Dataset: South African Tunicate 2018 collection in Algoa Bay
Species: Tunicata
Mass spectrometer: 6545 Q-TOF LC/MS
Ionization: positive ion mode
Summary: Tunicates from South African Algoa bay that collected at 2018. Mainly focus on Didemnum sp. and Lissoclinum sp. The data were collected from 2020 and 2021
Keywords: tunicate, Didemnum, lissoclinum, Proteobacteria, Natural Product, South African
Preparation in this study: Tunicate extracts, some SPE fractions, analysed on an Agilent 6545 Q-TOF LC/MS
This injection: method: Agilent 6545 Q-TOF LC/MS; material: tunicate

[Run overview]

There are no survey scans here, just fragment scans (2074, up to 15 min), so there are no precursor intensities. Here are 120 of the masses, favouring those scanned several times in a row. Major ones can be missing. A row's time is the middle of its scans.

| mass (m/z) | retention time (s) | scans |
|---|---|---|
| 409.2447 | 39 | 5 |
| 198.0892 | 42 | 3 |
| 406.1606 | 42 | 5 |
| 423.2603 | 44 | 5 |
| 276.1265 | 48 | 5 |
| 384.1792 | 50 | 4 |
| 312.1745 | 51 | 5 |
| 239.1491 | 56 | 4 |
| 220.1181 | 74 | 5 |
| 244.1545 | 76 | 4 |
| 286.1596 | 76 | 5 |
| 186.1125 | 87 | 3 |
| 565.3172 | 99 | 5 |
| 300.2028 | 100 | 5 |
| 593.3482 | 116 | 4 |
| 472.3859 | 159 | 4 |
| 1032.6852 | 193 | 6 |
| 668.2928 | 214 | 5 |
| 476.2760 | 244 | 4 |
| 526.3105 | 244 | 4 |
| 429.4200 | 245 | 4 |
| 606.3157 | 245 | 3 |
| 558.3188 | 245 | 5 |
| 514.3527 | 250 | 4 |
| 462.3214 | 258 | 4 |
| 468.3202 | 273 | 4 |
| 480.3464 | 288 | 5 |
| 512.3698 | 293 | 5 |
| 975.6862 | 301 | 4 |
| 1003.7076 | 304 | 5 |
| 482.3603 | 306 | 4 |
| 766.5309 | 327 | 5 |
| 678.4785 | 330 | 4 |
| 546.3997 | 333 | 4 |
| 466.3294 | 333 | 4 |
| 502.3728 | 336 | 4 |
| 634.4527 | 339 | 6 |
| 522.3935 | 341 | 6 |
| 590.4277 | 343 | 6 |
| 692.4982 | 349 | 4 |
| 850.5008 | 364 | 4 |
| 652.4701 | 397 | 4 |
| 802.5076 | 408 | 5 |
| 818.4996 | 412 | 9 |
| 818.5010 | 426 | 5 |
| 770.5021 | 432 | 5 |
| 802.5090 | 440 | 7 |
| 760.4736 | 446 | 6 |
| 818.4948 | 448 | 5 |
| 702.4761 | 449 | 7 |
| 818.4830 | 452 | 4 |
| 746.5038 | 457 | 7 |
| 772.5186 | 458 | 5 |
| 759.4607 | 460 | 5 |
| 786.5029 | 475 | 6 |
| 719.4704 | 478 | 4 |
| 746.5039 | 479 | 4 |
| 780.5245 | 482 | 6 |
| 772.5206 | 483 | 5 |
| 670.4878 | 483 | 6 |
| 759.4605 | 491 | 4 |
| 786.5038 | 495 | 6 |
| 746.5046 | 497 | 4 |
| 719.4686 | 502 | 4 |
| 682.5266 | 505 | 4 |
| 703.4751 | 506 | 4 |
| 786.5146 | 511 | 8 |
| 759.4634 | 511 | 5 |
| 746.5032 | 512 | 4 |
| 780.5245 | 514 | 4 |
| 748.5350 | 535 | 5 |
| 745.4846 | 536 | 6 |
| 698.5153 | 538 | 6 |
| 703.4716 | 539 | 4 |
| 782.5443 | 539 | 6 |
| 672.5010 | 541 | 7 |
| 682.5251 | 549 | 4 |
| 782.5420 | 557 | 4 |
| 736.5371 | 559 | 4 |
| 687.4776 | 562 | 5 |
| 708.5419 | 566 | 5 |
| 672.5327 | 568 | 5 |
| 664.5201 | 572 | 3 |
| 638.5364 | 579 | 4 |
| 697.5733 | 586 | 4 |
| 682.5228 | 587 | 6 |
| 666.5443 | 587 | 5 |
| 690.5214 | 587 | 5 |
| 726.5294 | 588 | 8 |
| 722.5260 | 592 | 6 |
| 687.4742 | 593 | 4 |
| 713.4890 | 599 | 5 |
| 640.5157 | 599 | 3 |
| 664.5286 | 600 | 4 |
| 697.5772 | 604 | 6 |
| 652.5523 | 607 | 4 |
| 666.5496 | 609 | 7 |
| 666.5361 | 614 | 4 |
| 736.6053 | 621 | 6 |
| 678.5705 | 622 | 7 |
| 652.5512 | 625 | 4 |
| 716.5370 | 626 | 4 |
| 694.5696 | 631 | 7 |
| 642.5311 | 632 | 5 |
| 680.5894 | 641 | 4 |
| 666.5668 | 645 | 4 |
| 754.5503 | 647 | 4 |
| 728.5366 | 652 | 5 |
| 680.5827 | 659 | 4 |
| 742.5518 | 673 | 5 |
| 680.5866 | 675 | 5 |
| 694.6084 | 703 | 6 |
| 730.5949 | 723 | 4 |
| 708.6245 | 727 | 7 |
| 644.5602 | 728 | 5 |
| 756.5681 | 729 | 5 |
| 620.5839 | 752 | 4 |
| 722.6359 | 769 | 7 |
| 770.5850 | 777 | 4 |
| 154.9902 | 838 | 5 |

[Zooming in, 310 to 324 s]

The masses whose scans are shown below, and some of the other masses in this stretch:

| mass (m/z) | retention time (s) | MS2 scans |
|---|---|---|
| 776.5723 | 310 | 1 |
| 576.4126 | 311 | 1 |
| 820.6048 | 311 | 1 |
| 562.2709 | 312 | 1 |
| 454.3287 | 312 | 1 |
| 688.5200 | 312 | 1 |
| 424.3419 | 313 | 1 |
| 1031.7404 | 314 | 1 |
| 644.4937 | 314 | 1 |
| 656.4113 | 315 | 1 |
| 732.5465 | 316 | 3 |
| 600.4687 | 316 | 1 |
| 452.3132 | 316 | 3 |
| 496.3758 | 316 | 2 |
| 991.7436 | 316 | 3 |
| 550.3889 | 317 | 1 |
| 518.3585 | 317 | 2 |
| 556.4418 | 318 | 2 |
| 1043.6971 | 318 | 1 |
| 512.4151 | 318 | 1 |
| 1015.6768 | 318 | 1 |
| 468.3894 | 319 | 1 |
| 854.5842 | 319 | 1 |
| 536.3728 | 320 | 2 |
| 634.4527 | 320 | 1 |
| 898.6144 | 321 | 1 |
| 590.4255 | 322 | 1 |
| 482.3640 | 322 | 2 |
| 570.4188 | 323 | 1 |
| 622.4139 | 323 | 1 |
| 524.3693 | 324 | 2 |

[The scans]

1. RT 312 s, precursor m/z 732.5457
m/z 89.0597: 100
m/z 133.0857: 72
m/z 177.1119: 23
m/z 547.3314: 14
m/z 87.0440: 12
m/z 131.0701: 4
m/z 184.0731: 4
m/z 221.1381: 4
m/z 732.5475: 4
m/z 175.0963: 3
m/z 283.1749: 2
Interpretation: [M+NH4]+ of C36H74O13; a weak lead is CCCCCCCCCCCCOCCOCCOCCOCCOCCOCCOCCOCCOCCOCCOCCOCCO or something close to it. Estimated probability 0.53. Class: Organooxygen compounds.
Peak assignments:
732.5475: precursor
547.3314: C24H51O13+ (loss of C12H27N)
177.1119: C8H17O4+
133.0857: C6H13O3+
131.0701: C6H11O3+
89.0597: C4H9O2+
87.0440: C4H7O2+

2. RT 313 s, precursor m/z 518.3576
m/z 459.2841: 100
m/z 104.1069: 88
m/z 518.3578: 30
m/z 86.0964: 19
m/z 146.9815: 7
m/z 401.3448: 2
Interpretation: Probably LPC O-17:0, C25H54NO6P, as [M+Na]+. Estimated probability 0.74.
Peak assignments:
518.3578: precursor
459.2841: C22H45NaO6P+ (loss of C3H9N)
146.9815: C2H5NaO4P+
104.1069: C5H14NO+
86.0964: C5H12N+

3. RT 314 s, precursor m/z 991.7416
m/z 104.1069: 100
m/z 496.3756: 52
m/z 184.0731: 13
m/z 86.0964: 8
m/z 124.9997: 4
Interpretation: Comes out with scan 2, and together they fit one molecule, C25H54NO6P, as [M+Na]+ there and [2M+H]+ here. So this ion is probably C50H109N2O12P2+.
Peak assignments:
124.9997: C2H6O4P+
104.1069: C5H14NO+
86.0964: C5H12N+

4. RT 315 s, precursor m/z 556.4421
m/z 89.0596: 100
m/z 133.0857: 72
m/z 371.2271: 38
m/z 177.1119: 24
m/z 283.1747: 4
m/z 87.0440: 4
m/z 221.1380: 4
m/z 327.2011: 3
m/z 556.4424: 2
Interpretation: Likely Octaethylene glycol monododecyl ether, CCCCCCCCCCCCOCCOCCOCCOCCOCCOCCOCCOCCO or a close isomer (C28H58O9, [M+NH4]+). Estimated probability 0.75. Class: Organooxygen compounds.
Peak assignments:
556.4424: precursor
371.2271: C16H35O9+ (loss of C12H27N)
283.1747: C12H27O7+
177.1119: C8H17O4+
133.0857: C6H13O3+
89.0596: C4H9O2+

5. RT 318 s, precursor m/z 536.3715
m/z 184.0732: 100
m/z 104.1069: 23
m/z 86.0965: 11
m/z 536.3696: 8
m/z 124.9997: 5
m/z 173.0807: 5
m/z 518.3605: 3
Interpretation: Level 3: LPC 19:1 | C27H54NO7P | [M+H]+.
Peak assignments:
536.3696: precursor
173.0807: C8H13O4+
124.9997: C2H6O4P+
104.1069: C5H14NO+
86.0965: C5H12N+

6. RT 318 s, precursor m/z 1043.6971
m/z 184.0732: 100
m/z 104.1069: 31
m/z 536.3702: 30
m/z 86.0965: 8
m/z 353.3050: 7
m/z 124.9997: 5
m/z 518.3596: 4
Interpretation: Low-mass fragments fit 104.1069 C5H14NO+, 86.0965 C5H12N+. Possible markers: 104.1069 (choline).

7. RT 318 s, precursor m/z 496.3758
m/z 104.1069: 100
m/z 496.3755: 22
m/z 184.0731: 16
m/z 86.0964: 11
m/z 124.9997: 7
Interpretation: Comes out with scan 2, and the two masses fit one molecule, C25H54NO6P, as [M+Na]+ there and [M+H]+ here. Probably LPC O-17:0, C25H54NO6P, as [M+H]+. Estimated probability 0.80.
Peak assignments:
496.3755: precursor
124.9997: C2H6O4P+
104.1069: C5H14NO+
86.0964: C5H12N+

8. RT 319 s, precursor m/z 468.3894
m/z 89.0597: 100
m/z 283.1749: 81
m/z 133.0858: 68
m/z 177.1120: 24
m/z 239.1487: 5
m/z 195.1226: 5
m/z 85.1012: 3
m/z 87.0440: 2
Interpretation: Likely formula C24H50O7 ([M+NH4]+, ion C24H54NO7+). Estimated probability 0.84. Class: Organooxygen compounds.
Chance of each structure for C24H50O7 [M+NH4]+:
0.38 Hexaethylene glycol monododecyl ether, CCCCCCCCCCCCOCCOCCOCCOCCOCCOCCO
0.05 CCCCCCCCCCC(C)OCCOCCOCCOCCOCCOCCO (in silico)
0.57 something else
Peak assignments:
283.1749: C12H27O7+ (loss of C12H27N)
239.1487: C10H23O6+
195.1226: C8H19O5+

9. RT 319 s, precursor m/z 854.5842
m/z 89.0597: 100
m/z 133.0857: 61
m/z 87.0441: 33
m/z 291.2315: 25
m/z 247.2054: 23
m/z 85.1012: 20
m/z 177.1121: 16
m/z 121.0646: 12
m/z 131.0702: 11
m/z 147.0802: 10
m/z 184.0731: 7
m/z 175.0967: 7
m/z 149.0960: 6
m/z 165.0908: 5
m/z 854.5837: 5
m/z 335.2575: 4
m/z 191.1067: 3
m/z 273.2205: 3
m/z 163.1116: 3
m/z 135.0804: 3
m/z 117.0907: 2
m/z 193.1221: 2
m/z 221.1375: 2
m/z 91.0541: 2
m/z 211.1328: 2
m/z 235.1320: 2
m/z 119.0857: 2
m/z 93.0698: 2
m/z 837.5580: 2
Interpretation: [M+NH4]+ of C43H80O15; a weak lead is CCCCCCCCCc1ccc(OCCOCCOCCOCCOCCOCCOCCOCCOCCOCCOCCOCCOCCOCCO)cc1 or something close to it. Estimated probability 0.52.
Chance of each structure for C43H80O15 [M+NH4]+:
0.33 CCCCCCCCCc1ccc(OCCOCCOCCOCCOCCOCCOCCOCCOCCOCCOCCOCCOCCOCCO)cc1
0.06 CCC(C)CCC(CC)c1ccc(OCCOCCOCCOCCOCCOCCOCCOCCOCCOCCOCCOCCOCCOCCO)cc1
0.04 CCCCCCC(C)(C)c1ccc(OCCOCCOCCOCCOCCOCCOCCOCCOCCOCCOCCOCCOCCOCCO)cc1
0.57 something else
Peak assignments:
854.5837: precursor
291.2315: C19H31O2+
247.2054: C17H27O+
177.1121: C8H17O4+
175.0967: C8H15O4+
165.0908: C10H13O2+
149.0960: C10H13O+
147.0802: C10H11O+
133.0857: C6H13O3+
131.0702: C6H11O3+
121.0646: C8H9O+
89.0597: C4H9O2+
87.0441: C4H7O2+
85.1012: C6H13+

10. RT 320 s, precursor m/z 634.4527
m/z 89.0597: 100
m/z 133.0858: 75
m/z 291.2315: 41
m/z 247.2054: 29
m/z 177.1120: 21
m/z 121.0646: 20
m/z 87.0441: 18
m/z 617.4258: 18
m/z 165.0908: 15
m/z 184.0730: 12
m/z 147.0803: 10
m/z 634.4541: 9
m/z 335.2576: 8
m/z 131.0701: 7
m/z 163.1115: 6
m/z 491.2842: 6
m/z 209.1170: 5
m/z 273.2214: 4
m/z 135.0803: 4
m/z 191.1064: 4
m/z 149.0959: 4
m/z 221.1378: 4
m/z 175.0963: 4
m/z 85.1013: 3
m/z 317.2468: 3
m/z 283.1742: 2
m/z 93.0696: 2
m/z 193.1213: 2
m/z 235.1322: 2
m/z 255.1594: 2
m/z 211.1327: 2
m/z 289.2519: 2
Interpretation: C33H60O10, seen as [M+NH4]+. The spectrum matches Nonoxynol-9, CCCCCCCCCc1ccc(OCCOCCOCCOCCOCCOCCOCCOCCOCCO)cc1 (MSI level 2). Belongs to Benzenoids > Phenol ethers.
Peak assignments:
634.4541: precursor
617.4258: C33H61O10+ (loss of NH3)
491.2842: C24H43O10+ (piece *c1ccc(OCCOCCOCCOCCOCCOCCOCCOCCOCCO)cc1)
335.2576: C21H35O3+ (piece *CCOCCOCCOc1ccc(CCCCCCCCC)cc1)
291.2315: C19H31O2+ (piece *CCOCCOc1ccc(CCCCCCCCC)cc1)
273.2214: C19H29O+
247.2054: C17H27O+ (piece *CCOc1ccc(CCCCCCCCC)cc1)
221.1378: C10H21O5+ (piece *CCOCCOCCOCCOCCO)
211.1327: C12H19O3+
209.1170: C12H17O3+
193.1213: C12H17O2+
191.1064: C12H15O2+
177.1120: C8H17O4+ (piece *CCOCCOCCOCCO)
175.0963: C8H15O4+
165.0908: C10H13O2+
163.1115: C11H15O+
149.0959: C10H13O+
147.0803: C10H11O+
135.0803: C9H11O+
133.0858: C6H13O3+ (piece *CCOCCOCCO)
131.0701: C6H11O3+
121.0646: C8H9O+
93.0696: C7H9+
89.0597: C4H9O2+ (piece *CCOCCO)
87.0441: C4H7O2+
85.1013: C6H13+ (piece *CCCCCC)

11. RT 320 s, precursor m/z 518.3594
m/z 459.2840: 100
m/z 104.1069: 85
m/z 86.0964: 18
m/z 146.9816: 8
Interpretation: Appears at about the same time as scan 5, and together they fit one molecule, C27H54NO7P, as [M+H]+ there and [M+H-H2O]+ here. Without that clue: Probably LPC O-17:0, C25H54NO6P, as [M+Na]+. Estimated probability 0.74.
Peak assignments:
459.2840: C22H45NaO6P+ (loss of C3H9N)
146.9816: C2H5NaO4P+
104.1069: C5H14NO+
86.0964: C5H12N+

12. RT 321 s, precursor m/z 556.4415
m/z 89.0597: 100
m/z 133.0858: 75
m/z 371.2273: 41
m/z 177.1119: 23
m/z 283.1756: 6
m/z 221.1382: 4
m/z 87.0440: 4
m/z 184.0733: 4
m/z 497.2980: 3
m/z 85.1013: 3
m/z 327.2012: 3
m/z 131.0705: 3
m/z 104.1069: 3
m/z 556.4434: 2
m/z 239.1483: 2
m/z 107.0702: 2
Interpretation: Likely Octaethylene glycol monododecyl ether, CCCCCCCCCCCCOCCOCCOCCOCCOCCOCCOCCOCCO or a close isomer (C28H58O9, [M+NH4]+). Estimated probability 0.74. Class: Organooxygen compounds.
Peak assignments:
556.4434: precursor
371.2273: C16H35O9+ (loss of C12H27N)
283.1756: C12H27O7+
221.1382: C10H21O5+
177.1119: C8H17O4+
133.0858: C6H13O3+
89.0597: C4H9O2+

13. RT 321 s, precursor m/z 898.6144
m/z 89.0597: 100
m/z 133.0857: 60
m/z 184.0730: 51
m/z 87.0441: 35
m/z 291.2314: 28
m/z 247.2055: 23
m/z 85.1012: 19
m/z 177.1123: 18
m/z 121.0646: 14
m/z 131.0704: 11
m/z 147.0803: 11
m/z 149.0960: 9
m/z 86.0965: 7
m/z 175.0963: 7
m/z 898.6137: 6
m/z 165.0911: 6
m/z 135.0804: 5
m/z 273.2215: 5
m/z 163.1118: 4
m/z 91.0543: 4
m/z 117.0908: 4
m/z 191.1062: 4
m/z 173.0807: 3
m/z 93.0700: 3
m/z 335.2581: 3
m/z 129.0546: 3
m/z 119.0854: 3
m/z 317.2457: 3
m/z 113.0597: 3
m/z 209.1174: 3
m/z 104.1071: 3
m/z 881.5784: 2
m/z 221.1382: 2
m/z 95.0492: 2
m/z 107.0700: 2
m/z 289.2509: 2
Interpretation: Low-mass fragments fit 89.0597 C4H9O2+, 87.0441 C4H7O2+, 86.0965 C5H12N+, 85.1012 C6H13+. Possible markers: 89.0597 (polyethylene glycol unit).

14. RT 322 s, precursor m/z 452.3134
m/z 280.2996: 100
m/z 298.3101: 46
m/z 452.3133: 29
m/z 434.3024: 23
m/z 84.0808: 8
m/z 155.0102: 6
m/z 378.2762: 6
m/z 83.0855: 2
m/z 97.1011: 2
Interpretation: Lipid LPE O-17:1 (C22H46NO6P, [M+H]+); chains and positions are not fixed. Estimated probability 0.96.
Peak assignments:
452.3133: precursor
434.3024: C22H45NO5P+ (loss of H2O)
378.2762: C19H41NO4P+ (loss of C3H6O2)
298.3101: C19H40NO+ (loss of C3H7O5P)
280.2996: C19H38N+ (loss of C3H9O6P)
155.0102: C3H8O5P+
84.0808: C5H10N+

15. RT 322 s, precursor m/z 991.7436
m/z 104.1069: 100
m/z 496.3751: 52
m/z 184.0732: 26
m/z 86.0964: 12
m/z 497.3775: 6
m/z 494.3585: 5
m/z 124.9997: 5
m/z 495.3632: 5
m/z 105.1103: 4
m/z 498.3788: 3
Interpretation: Elutes with scan 2, and together they fit one molecule, C25H54NO6P, as [M+Na]+ there and [2M+H]+ here. That would make the ion C50H109N2O12P2+.
Peak assignments:
494.3585: C25H53NO6P+
124.9997: C2H6O4P+
104.1069: C5H14NO+
86.0964: C5H12N+

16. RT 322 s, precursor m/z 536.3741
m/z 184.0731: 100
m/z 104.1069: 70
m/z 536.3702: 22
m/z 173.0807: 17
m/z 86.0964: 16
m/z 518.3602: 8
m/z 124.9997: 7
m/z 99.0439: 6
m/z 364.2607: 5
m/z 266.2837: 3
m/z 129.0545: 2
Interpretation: Likely formula C27H54NO7P ([M+H]+, ion C27H55NO7P+). Estimated probability 0.96. Class: Glycerophospholipids.
Chance of each structure for C27H54NO7P [M+H]+:
0.13 CCCCCCC1CC1CCCCCCCCCC(=O)OCC(O)COP(=O)([O-])OCC[N+](C)(C)C
0.87 something else
Peak assignments:
536.3702: precursor
518.3602: C27H53NO6P+ (loss of H2O)
364.2607: C18H39NO4P+ (loss of C9H16O3)
173.0807: C8H13O4+
124.9997: C2H6O4P+
104.1069: C5H14NO+
99.0439: C5H7O2+
86.0964: C5H12N+

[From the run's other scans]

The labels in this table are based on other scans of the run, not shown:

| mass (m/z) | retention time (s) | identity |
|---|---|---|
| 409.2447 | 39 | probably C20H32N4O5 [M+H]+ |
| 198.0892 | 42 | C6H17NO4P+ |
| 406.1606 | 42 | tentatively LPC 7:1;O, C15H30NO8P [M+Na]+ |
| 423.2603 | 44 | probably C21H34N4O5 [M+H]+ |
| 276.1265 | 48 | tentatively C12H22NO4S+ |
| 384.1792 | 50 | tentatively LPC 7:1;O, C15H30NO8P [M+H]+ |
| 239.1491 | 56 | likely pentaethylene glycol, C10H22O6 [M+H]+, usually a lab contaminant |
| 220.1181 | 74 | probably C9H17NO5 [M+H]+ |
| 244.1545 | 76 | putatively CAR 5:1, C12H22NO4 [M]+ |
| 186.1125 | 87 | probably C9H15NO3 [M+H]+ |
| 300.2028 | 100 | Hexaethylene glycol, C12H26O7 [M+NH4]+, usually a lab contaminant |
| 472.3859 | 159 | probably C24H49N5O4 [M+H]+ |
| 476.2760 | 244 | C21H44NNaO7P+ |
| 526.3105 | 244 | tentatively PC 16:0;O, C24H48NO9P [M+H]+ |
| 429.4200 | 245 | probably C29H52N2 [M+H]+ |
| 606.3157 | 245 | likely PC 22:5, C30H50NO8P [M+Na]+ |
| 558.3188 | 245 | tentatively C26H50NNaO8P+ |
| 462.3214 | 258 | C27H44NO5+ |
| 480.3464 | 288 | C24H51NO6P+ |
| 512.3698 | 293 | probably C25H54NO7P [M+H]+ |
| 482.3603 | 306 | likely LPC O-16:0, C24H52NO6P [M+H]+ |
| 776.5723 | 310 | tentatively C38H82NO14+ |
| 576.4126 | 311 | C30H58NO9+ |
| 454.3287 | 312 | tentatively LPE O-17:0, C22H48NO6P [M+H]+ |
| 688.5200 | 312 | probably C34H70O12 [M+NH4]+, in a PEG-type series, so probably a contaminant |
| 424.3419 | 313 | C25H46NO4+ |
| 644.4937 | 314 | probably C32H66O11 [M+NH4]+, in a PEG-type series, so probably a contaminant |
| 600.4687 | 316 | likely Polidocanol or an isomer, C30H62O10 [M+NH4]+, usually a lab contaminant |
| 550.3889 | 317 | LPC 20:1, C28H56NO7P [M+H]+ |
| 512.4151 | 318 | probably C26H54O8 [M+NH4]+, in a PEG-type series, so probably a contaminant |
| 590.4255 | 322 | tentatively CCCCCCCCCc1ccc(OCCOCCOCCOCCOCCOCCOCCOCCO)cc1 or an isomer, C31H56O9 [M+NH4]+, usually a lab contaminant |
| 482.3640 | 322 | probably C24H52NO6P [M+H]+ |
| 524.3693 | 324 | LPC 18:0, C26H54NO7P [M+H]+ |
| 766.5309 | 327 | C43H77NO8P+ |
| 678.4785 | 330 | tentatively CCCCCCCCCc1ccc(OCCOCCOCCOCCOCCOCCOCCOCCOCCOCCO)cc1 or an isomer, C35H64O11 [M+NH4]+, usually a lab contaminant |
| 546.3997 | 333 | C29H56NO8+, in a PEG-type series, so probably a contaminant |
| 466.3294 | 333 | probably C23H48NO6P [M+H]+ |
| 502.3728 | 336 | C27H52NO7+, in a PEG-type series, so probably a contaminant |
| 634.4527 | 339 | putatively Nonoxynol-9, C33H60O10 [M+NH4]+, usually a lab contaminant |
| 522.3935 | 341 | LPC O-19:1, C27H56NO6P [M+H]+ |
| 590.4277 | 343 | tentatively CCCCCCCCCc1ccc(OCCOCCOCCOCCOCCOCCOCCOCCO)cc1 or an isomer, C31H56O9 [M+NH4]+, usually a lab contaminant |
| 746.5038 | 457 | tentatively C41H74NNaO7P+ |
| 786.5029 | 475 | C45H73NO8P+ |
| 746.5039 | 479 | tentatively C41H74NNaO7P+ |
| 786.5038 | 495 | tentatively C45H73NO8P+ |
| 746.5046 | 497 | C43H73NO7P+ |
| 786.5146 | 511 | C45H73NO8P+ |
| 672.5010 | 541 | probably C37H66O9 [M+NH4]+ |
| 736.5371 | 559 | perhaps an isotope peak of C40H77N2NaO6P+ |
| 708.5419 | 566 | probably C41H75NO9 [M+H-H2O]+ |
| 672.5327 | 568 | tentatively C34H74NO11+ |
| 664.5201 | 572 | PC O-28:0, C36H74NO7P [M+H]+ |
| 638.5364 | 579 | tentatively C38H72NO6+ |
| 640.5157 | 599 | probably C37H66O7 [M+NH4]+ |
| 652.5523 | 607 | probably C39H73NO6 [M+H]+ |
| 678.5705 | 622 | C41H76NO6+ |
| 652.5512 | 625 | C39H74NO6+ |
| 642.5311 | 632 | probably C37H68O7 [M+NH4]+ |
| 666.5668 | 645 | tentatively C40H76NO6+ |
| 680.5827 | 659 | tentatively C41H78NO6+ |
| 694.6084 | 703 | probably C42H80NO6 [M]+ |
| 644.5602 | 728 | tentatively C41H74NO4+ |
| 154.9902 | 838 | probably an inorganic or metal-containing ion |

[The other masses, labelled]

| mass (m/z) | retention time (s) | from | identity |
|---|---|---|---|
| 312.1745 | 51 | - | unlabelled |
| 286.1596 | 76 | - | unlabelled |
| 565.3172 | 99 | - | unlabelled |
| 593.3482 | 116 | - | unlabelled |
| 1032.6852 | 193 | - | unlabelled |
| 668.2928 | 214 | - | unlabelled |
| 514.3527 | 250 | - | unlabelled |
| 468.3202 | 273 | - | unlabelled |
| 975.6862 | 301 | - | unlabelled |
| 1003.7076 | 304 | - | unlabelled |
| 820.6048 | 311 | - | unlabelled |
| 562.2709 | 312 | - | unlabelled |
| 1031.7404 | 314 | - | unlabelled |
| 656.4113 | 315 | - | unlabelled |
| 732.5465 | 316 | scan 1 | tentatively CCCCCCCCCCCCOCCOCCOCCOCCOCCOCCOCCOCCOCCOCCOCCOCCO or an isomer, C36H74O13 [M+NH4]+, usually a lab contaminant |
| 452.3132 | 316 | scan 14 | LPE O-17:1, C22H46NO6P [M+H]+ |
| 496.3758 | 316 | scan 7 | likely LPC O-17:0, C25H54NO6P [M+H]+ |
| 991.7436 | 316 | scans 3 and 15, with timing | probably [2M+H]+ of the molecule that gives 496.3758 (likely LPC O-17:0) |
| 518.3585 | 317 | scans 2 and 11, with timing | probably [M+Na]+ of the molecule that gives 496.3758 (likely LPC O-17:0) |
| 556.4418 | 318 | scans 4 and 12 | likely Octaethylene glycol monododecyl ether or an isomer, C28H58O9 [M+NH4]+, usually a lab contaminant |
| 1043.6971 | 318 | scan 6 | unlabelled |
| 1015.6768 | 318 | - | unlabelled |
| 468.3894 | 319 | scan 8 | probably C24H50O7 [M+NH4]+, in a PEG-type series, so probably a contaminant |
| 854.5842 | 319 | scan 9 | tentatively CCCCCCCCCc1ccc(OCCOCCOCCOCCOCCOCCOCCOCCOCCOCCOCCOCCOCCOCCO)cc1 or an isomer, C43H80O15 [M+NH4]+, usually a lab contaminant |
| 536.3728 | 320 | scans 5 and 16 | LPC 19:1, C27H54NO7P [M+H]+ |
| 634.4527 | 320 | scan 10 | putatively Nonoxynol-9, C33H60O10 [M+NH4]+, usually a lab contaminant |
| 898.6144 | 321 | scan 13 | unlabelled |
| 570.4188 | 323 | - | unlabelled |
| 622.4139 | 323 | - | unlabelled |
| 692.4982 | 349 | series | likely a PEG-type polymer or detergent, in a series with steps of C2H4O |
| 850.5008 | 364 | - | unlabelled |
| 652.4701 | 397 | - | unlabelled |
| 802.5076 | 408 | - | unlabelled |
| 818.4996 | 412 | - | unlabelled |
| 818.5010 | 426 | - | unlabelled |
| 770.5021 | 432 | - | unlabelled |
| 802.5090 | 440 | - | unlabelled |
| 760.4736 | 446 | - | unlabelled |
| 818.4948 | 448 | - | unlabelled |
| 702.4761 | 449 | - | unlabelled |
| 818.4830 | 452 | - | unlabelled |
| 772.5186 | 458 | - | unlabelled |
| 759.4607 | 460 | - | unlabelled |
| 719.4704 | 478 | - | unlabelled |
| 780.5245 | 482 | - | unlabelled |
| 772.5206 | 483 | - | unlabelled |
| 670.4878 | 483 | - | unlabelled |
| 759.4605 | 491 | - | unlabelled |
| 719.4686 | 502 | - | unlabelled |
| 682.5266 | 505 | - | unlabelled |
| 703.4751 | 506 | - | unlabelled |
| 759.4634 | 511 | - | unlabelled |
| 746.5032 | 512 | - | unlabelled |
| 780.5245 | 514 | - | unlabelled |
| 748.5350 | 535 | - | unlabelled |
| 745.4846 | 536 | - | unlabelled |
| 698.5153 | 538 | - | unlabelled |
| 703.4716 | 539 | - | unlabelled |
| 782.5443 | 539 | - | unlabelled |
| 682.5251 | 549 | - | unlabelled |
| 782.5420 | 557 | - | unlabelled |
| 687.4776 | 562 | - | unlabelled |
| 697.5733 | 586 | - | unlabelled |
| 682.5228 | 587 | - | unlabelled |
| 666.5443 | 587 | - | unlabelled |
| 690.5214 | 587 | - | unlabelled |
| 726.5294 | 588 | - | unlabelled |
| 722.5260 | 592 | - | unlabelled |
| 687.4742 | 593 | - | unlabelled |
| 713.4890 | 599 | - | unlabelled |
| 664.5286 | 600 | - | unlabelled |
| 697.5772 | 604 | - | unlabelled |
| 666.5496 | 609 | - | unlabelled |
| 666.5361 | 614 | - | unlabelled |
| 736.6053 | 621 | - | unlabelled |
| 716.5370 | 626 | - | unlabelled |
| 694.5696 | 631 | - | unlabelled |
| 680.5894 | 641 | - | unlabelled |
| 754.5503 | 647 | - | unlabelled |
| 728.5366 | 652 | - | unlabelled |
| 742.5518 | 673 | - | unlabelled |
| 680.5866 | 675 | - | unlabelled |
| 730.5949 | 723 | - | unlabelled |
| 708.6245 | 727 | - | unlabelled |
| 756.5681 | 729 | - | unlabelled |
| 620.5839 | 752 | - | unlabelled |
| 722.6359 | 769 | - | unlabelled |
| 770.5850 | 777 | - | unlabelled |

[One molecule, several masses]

- At 316 s, 3 masses probably come from one molecule, likely LPC O-17:0 (C25H54NO6P): 496.3758 [M+H]+, 518.3585 [M+Na]+ and 991.7436 [2M+H]+.